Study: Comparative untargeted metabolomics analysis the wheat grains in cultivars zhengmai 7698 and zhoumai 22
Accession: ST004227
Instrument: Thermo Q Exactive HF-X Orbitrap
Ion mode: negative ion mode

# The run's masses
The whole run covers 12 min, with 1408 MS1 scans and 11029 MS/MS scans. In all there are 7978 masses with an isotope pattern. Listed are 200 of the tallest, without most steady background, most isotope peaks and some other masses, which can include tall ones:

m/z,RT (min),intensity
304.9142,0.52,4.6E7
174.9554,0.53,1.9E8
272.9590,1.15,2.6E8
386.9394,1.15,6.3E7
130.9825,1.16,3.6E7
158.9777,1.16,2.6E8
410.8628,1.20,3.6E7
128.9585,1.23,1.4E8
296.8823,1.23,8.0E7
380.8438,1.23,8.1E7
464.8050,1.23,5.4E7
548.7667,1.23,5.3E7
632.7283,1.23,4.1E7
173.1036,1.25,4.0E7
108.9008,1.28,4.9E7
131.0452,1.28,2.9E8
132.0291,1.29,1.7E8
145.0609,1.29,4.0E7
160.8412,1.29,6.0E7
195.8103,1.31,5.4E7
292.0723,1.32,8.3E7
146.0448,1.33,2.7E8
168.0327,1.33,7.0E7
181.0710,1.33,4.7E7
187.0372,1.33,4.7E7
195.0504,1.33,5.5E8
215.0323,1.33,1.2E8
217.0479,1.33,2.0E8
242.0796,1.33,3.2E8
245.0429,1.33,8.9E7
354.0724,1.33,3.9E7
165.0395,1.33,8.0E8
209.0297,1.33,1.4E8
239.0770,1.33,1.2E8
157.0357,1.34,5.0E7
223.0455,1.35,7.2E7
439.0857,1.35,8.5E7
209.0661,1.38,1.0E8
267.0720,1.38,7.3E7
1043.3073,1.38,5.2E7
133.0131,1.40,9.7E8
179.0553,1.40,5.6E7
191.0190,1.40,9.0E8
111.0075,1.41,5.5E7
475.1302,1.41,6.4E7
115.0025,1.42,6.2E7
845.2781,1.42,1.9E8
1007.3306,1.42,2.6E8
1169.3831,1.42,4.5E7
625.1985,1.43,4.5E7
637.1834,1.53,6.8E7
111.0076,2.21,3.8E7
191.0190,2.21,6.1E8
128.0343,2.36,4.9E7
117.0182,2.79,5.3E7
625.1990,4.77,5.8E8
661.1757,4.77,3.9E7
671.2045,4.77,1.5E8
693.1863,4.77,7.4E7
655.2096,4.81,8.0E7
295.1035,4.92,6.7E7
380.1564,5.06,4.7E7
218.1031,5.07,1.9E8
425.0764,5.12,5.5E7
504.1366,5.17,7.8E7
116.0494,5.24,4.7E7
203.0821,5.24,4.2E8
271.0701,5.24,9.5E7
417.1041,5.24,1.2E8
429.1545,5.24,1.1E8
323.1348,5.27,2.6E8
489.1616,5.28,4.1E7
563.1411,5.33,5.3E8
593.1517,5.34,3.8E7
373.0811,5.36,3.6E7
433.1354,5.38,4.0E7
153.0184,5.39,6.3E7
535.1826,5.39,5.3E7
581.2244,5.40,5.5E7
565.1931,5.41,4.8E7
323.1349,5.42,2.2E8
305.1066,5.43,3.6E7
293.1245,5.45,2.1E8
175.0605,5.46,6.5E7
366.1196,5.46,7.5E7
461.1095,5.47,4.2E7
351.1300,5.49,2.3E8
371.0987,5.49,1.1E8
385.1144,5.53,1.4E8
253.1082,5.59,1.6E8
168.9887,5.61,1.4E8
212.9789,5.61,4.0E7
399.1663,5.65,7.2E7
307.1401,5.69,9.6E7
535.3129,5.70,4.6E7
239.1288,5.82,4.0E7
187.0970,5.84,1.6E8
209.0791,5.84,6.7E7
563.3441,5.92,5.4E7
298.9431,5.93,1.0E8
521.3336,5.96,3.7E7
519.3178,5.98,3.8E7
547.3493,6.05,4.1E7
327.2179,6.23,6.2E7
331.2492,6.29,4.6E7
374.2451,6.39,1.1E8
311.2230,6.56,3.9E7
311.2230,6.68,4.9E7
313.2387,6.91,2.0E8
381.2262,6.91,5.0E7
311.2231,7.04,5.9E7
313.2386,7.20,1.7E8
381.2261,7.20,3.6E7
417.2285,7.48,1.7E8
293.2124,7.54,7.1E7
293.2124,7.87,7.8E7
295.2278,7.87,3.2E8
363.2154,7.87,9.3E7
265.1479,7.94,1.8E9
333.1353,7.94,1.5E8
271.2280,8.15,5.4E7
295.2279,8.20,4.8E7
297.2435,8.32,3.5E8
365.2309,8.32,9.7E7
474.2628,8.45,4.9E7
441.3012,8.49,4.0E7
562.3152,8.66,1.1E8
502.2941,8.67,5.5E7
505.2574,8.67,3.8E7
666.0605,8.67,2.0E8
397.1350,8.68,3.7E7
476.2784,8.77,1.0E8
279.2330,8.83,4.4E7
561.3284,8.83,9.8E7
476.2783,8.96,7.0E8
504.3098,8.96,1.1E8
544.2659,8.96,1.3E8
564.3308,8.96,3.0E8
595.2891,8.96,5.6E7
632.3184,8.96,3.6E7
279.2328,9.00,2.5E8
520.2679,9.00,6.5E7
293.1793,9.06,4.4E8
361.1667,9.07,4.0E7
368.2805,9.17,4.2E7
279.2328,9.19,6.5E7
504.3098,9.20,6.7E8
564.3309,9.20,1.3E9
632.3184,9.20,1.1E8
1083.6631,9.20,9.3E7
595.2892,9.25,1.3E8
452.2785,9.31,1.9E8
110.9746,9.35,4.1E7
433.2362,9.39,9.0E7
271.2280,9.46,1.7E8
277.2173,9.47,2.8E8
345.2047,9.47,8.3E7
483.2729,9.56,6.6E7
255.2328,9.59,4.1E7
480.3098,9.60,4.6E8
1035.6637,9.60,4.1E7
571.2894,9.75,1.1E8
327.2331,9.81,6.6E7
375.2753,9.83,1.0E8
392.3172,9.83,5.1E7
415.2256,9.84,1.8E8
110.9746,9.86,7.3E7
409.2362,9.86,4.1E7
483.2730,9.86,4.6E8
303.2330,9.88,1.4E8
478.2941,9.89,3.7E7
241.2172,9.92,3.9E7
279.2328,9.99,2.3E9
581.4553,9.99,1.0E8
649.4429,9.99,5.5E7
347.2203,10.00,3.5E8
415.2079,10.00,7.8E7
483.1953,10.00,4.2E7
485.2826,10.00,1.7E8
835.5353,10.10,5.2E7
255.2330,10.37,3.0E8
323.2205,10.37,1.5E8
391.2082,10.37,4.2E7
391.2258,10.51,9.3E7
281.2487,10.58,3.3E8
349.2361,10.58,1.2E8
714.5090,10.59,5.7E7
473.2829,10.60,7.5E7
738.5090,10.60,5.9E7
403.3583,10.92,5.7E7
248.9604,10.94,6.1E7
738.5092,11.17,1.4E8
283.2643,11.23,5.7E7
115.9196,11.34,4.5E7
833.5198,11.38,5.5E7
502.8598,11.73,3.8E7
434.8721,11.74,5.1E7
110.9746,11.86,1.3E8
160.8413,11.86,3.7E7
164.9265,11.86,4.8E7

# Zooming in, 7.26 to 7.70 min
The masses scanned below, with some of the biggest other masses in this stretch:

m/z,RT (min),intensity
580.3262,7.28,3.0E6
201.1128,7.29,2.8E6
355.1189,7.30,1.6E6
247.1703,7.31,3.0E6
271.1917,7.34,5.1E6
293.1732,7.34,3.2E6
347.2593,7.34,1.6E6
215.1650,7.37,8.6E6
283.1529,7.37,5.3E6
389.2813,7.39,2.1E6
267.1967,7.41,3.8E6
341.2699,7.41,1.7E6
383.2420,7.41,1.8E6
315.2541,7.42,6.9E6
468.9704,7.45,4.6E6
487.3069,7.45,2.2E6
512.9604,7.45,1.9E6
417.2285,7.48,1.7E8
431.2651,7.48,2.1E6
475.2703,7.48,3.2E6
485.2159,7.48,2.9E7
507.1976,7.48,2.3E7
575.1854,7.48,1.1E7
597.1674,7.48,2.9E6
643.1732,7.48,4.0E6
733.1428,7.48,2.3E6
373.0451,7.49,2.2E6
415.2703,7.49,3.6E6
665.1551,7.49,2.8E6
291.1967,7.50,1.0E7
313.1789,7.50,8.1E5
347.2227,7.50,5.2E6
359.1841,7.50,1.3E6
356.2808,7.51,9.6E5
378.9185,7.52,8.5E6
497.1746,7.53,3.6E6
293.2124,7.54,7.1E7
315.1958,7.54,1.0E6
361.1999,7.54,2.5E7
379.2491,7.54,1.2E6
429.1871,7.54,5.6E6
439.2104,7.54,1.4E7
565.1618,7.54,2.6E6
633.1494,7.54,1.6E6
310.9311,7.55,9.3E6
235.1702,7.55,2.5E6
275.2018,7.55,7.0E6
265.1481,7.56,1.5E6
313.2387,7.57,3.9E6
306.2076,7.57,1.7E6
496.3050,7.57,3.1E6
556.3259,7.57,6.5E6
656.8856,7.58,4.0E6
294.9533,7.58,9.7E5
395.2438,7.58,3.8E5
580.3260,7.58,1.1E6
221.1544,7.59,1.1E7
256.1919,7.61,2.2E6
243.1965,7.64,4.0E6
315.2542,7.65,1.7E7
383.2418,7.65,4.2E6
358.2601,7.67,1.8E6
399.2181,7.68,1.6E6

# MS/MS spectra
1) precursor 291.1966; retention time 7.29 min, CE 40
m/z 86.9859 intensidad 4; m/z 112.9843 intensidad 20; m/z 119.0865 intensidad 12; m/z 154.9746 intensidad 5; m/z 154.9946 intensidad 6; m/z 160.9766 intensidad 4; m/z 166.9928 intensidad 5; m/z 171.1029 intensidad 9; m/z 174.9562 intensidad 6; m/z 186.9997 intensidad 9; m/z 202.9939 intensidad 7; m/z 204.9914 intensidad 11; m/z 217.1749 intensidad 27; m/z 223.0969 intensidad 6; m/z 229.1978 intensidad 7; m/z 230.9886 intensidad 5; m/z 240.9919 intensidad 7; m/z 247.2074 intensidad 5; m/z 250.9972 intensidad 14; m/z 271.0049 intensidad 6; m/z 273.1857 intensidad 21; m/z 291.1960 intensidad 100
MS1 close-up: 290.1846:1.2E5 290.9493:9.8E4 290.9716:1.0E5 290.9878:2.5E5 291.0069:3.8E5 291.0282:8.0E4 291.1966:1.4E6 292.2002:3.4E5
Ion C18H27O3-, likely [M-H]- of C18H28O3; structure open.

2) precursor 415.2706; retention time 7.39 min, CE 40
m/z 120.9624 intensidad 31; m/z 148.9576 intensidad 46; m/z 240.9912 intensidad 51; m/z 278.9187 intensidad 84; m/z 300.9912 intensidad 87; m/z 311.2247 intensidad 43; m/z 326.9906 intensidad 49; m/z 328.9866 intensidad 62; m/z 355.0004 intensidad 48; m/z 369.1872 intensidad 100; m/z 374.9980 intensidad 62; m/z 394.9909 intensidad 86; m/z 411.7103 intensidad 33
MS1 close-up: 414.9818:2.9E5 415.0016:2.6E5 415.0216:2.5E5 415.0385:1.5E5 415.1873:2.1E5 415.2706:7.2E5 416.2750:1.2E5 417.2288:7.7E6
Best ion formula, uncertain: C22H39O7-. This scan alone may not settle the call. Much of the strong signal is not assigned to this ion. The spectrum may be mixed.

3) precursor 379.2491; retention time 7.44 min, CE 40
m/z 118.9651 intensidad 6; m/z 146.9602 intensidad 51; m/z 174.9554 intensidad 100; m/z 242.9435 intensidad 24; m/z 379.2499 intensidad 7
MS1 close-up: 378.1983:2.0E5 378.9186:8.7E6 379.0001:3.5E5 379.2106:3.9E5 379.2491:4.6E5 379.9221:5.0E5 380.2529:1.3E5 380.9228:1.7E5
Best ion formula, uncertain: C22H35O5-. Much of the strong signal is not assigned to this ion. The spectrum may be mixed.

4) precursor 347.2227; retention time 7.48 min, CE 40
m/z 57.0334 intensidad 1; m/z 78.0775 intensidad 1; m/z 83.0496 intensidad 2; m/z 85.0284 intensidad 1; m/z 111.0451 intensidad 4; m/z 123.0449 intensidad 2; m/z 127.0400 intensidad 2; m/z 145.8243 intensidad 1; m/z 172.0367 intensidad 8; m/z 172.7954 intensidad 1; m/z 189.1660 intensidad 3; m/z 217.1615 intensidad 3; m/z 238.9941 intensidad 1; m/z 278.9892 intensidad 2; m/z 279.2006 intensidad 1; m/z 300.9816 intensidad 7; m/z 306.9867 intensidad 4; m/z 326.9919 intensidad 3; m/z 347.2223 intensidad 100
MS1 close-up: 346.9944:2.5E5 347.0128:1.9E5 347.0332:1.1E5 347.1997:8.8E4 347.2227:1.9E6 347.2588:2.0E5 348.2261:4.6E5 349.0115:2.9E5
Ion formula C21H31O4-; adduct and structure open.

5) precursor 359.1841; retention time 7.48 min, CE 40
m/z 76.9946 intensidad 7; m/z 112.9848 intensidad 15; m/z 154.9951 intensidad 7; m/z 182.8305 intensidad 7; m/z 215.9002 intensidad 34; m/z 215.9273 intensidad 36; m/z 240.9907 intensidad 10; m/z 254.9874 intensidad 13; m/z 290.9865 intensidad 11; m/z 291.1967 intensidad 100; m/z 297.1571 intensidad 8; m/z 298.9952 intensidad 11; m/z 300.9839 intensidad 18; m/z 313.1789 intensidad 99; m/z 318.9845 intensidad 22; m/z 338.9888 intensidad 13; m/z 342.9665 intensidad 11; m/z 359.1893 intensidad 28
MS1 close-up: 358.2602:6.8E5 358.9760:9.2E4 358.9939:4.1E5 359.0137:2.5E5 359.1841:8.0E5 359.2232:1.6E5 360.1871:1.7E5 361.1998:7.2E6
Comes out with scan 1, and together they fit one molecule, C18H28O3, as [M-H]- there and [M-H+HCOONa]- here. So this ion is probably C19H28NaO5-.

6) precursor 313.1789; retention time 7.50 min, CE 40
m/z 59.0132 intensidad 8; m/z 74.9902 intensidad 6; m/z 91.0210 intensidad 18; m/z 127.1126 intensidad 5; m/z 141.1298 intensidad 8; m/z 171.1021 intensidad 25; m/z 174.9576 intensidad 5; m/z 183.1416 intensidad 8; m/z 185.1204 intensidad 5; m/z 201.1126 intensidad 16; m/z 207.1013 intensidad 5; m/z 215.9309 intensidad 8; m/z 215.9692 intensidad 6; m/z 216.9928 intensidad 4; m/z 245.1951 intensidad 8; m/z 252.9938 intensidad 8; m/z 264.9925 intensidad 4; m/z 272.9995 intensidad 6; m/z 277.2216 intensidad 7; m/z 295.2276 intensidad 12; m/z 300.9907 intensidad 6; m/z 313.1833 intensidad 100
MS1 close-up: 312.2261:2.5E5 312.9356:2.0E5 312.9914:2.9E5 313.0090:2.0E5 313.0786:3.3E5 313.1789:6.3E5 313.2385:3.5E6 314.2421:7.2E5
This mass peaks at the same time as that of scan 1, and the two masses fit one molecule, C18H28O3, as [M-H]- there and [M+Na-2H]- here. So this ion is probably C18H26NaO3-.

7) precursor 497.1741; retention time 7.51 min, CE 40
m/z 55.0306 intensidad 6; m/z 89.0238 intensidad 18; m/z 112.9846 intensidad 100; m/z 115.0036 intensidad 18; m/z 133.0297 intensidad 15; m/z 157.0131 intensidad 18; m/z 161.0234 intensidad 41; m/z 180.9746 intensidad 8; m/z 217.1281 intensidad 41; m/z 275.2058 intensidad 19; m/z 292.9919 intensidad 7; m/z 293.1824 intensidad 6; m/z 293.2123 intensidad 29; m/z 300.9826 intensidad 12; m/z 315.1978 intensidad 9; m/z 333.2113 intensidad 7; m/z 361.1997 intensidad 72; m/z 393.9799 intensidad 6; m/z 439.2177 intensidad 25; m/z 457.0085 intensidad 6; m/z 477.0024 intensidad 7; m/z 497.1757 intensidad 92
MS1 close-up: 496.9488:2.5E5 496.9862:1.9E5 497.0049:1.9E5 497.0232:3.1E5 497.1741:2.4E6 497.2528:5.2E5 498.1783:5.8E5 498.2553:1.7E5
Unknown.

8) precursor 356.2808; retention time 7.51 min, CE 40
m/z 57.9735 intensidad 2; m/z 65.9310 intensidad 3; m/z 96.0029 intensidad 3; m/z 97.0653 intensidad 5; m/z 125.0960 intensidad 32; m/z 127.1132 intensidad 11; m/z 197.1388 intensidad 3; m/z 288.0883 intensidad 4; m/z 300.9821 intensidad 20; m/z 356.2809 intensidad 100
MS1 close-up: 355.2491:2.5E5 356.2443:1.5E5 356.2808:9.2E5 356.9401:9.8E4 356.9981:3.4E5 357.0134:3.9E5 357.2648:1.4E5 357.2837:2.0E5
Unassigned. The spectrum may be mixed.

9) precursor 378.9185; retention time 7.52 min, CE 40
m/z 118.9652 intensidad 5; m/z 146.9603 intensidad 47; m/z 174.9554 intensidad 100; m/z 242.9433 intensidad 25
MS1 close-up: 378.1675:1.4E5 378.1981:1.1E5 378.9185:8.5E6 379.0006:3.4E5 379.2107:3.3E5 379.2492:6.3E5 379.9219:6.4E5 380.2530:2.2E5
Likely inorganic or metal-containing ion. Estimated probability 0.80.

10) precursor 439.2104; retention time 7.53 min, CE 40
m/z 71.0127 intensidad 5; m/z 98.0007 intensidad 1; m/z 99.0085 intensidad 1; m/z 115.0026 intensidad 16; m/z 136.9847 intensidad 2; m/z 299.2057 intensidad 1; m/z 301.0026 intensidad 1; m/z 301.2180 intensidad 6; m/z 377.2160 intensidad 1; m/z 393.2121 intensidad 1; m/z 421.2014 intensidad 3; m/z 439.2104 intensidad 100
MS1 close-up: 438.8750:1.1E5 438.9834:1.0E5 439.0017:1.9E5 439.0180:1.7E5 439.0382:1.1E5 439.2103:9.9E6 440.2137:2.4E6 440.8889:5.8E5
No annotation.

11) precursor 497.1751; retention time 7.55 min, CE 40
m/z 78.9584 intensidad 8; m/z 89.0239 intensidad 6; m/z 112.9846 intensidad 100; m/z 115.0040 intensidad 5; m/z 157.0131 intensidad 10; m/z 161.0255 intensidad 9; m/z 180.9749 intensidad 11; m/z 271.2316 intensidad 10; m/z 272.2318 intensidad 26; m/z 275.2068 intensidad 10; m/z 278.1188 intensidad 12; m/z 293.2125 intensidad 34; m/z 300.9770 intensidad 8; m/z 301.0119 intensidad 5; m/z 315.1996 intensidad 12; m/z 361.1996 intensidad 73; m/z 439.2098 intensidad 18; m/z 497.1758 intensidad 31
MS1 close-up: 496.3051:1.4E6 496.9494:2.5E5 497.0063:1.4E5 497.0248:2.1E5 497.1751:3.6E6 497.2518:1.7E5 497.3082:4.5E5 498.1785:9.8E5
No annotation.

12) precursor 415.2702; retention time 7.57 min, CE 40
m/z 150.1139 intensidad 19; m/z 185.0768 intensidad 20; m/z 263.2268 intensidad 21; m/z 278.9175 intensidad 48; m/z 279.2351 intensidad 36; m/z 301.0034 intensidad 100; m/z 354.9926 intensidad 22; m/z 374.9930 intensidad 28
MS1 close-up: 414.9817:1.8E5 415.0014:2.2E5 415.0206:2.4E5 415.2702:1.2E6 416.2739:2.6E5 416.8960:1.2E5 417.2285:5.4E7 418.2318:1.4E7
Best ion formula, uncertain: C22H39O7-. Much of the strong signal is not assigned to this ion.

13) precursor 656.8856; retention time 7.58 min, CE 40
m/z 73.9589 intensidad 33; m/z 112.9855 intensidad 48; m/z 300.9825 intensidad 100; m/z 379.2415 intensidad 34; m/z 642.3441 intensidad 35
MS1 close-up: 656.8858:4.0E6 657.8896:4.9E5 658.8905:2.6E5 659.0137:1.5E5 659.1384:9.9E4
Likely inorganic or metal-containing ion. Estimated probability 0.65.

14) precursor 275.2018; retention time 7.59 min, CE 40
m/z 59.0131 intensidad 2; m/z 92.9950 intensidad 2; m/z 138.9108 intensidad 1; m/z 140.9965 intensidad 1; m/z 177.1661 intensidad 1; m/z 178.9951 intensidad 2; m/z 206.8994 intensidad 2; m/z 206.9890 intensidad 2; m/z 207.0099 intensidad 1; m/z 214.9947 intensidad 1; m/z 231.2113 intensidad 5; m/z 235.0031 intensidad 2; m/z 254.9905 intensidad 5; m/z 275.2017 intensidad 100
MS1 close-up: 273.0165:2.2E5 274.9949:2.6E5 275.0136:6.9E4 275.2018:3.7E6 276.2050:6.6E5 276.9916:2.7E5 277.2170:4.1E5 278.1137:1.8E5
Neutral losses: CO2 to 231.2113.

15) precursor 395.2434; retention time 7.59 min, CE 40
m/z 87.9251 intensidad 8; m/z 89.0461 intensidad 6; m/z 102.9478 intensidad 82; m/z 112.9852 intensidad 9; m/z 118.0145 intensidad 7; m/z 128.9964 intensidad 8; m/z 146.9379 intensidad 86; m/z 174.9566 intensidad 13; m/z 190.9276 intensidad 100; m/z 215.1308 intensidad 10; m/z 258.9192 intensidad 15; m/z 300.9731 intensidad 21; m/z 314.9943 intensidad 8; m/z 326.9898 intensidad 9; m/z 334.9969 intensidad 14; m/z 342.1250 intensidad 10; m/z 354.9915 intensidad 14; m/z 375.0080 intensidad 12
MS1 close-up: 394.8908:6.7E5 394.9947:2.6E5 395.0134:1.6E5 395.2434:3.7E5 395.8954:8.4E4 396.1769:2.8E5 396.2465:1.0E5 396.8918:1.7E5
Best ion formula, uncertain: C22H35O6-. Another ion of the same compound would help confirm this. Much of the strong signal is not assigned to this ion. The spectrum may be mixed.

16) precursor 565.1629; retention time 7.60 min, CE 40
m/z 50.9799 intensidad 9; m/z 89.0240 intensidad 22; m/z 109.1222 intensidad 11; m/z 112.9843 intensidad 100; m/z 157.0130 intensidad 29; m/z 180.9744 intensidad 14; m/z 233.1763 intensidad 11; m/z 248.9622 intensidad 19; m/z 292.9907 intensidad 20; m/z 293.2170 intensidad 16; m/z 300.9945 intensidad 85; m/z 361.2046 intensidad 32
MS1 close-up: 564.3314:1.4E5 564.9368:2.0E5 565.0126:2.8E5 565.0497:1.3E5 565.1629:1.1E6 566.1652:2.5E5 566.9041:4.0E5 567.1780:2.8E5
No annotation.

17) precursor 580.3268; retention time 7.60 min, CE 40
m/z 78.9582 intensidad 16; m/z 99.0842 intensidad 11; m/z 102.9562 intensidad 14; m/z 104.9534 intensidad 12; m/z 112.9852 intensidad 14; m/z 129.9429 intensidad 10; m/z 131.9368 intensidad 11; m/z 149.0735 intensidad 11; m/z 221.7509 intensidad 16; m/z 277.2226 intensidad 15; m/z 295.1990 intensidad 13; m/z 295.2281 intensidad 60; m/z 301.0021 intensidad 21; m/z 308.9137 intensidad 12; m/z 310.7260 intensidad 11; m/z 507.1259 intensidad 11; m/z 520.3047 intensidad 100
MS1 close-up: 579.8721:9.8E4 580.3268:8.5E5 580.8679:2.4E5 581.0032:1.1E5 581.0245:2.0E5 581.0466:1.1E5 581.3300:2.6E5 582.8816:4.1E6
Ion formula C27H51NO10P-; adduct and structure open. This scan alone may not settle the call.

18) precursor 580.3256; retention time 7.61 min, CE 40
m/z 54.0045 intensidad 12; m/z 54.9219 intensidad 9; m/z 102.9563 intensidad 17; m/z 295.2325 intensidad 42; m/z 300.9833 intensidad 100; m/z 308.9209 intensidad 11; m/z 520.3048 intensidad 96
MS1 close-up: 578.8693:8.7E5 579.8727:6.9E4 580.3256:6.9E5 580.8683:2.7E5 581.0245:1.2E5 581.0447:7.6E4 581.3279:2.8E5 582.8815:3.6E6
Ion formula C27H51NO10P-; adduct and structure open. This scan alone may not settle the call. Much of the strong signal is not assigned to this ion.

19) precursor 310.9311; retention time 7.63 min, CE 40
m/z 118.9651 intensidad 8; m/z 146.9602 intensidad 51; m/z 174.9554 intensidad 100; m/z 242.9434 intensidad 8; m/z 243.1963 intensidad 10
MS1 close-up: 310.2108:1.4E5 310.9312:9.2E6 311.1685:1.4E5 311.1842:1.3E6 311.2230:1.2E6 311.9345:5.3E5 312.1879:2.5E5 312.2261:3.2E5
Likely inorganic or metal-containing ion. Estimated probability 0.80.

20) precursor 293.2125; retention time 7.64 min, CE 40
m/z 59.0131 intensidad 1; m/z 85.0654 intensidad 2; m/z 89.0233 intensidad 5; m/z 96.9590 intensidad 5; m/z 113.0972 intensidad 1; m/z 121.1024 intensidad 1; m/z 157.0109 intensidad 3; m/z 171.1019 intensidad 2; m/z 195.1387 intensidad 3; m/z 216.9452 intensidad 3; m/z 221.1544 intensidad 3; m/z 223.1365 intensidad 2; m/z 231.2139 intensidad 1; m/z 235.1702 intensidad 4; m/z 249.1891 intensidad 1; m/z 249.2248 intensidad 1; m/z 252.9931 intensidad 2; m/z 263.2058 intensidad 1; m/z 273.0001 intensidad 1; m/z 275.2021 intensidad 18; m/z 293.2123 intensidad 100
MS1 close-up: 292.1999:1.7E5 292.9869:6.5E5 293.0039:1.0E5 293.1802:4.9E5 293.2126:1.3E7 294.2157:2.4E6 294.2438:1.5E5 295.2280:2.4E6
No confident match or formula.

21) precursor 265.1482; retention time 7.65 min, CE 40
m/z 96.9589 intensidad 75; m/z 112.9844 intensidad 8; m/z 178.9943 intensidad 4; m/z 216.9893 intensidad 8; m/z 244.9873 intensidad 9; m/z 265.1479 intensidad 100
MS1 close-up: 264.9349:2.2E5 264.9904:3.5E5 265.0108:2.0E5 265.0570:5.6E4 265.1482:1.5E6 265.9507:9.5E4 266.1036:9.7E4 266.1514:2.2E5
Tentative formulas, best first: C12H25O4S- 0.41.

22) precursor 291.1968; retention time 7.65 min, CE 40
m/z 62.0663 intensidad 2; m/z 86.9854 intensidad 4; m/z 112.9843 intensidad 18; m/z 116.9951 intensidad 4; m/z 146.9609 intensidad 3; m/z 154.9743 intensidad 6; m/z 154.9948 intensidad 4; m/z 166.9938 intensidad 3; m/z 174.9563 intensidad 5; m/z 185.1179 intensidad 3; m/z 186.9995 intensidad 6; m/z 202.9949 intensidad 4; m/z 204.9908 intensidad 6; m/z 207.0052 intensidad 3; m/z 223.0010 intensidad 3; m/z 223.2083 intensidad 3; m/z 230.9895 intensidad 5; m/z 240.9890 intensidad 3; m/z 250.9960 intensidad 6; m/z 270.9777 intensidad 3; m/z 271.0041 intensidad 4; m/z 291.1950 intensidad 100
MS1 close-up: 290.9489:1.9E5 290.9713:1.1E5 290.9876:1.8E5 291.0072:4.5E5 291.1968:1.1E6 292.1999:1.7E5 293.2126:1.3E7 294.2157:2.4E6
Best ion formula, uncertain: C18H27O3-. This scan alone may not settle the call.

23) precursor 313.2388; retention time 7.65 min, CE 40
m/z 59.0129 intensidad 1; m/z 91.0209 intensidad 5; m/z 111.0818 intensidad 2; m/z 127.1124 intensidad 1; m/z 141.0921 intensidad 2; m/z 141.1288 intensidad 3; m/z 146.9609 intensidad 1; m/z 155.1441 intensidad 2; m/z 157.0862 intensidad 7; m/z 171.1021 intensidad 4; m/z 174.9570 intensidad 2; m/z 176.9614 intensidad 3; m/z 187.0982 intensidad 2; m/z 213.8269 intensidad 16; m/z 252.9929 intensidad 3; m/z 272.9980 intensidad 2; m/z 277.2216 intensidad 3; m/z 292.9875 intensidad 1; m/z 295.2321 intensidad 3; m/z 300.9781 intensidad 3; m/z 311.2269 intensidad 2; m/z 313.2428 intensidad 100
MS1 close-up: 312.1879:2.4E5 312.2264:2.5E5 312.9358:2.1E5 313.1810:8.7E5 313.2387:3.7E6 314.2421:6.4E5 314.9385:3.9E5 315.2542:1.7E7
Not annotated.

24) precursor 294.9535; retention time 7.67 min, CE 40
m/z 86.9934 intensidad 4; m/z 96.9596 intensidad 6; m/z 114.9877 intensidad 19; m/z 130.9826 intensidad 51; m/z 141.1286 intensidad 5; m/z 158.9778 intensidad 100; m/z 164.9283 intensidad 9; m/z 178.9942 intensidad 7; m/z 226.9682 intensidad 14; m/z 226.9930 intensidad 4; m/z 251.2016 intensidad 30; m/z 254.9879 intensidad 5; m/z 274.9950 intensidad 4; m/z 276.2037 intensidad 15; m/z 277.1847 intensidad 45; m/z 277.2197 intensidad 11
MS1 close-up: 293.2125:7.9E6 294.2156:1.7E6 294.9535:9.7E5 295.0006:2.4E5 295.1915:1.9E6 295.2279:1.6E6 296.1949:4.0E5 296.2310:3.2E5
Likely inorganic or metal-containing ion. This scan alone may not settle the call. Estimated probability 0.78. The spectrum may be mixed.

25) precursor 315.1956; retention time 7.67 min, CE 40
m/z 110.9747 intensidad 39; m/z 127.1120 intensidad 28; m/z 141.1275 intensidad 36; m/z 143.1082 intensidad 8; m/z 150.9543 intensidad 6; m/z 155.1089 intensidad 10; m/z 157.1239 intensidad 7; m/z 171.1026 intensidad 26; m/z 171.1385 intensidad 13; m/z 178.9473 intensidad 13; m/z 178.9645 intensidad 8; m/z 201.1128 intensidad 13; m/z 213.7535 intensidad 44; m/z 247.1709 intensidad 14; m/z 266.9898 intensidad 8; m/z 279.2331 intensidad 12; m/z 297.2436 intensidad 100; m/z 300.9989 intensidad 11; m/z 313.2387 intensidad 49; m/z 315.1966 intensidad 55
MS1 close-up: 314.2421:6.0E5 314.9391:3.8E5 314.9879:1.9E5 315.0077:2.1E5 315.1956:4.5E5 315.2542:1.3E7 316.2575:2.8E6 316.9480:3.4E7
Unassigned. The spectrum may be mixed.

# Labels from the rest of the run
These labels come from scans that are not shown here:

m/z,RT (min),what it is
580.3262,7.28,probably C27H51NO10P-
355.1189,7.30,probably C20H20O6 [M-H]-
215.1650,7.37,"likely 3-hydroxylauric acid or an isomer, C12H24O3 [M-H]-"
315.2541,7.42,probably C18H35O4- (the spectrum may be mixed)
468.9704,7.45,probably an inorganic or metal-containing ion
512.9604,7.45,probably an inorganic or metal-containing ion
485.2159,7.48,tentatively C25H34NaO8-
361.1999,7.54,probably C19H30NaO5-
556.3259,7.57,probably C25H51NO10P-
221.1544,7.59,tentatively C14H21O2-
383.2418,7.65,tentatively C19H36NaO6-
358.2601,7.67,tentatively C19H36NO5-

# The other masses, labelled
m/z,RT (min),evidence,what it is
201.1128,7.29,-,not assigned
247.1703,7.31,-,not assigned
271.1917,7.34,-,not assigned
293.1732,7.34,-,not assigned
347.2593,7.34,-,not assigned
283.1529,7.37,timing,probably [M-H+HCOONa]- of the molecule that gives 215.1650 (likely 3-hydroxylauric acid or an isomer)
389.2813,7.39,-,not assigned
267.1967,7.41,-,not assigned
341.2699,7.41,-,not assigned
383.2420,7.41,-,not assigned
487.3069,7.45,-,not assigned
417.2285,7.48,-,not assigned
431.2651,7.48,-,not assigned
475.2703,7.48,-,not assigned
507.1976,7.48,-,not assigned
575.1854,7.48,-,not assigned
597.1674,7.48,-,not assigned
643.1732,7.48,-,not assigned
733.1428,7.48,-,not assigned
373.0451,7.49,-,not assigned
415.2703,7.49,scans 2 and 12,tentatively C22H39O7- (the spectrum may be mixed)
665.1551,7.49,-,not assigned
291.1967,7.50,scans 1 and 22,probably C18H28O3 [M-H]-
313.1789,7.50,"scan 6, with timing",probably [M+Na-2H]- of the molecule that gives 291.1967 (C18H28O3)
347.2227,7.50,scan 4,probably C21H31O4-
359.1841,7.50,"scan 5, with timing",probably [M-H+HCOONa]- of the molecule that gives 291.1967 (C18H28O3)
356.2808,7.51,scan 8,not assigned
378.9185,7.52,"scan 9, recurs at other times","probably an inorganic or metal-containing ion (perhaps background, or a peak's tail)"
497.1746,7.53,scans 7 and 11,not assigned
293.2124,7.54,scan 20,not assigned
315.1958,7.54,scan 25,not assigned
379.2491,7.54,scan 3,tentatively C22H35O5- (the spectrum may be mixed)
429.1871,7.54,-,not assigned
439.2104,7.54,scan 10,not assigned
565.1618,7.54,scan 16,not assigned
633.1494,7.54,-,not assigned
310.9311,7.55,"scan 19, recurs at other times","probably an inorganic or metal-containing ion (perhaps background, or a peak's tail)"
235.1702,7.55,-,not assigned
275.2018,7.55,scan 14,not assigned
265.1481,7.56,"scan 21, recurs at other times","not assigned (perhaps background, or a peak's tail)"
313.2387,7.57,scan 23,not assigned
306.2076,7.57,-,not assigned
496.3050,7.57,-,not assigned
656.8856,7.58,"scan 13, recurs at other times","probably an inorganic or metal-containing ion (perhaps background, or a peak's tail)"
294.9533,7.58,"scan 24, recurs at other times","probably an inorganic or metal-containing ion (perhaps background, or a peak's tail)"
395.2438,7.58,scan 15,tentatively C22H35O6- (the spectrum may be mixed)
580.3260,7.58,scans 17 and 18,probably C27H51NO10P-
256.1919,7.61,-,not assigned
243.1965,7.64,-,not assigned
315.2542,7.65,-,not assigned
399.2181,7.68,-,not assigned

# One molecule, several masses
- At 7.37 min, 2 masses probably come from one molecule, likely 3-hydroxylauric acid or an isomer (C12H24O3): 215.1650 [M-H]- and 283.1529 [M-H+HCOONa]-.
- At 7.50 min, 3 masses probably come from one molecule, C18H28O3: 291.1967 [M-H]-, 313.1789 [M+Na-2H]- and 359.1841 [M-H+HCOONa]-.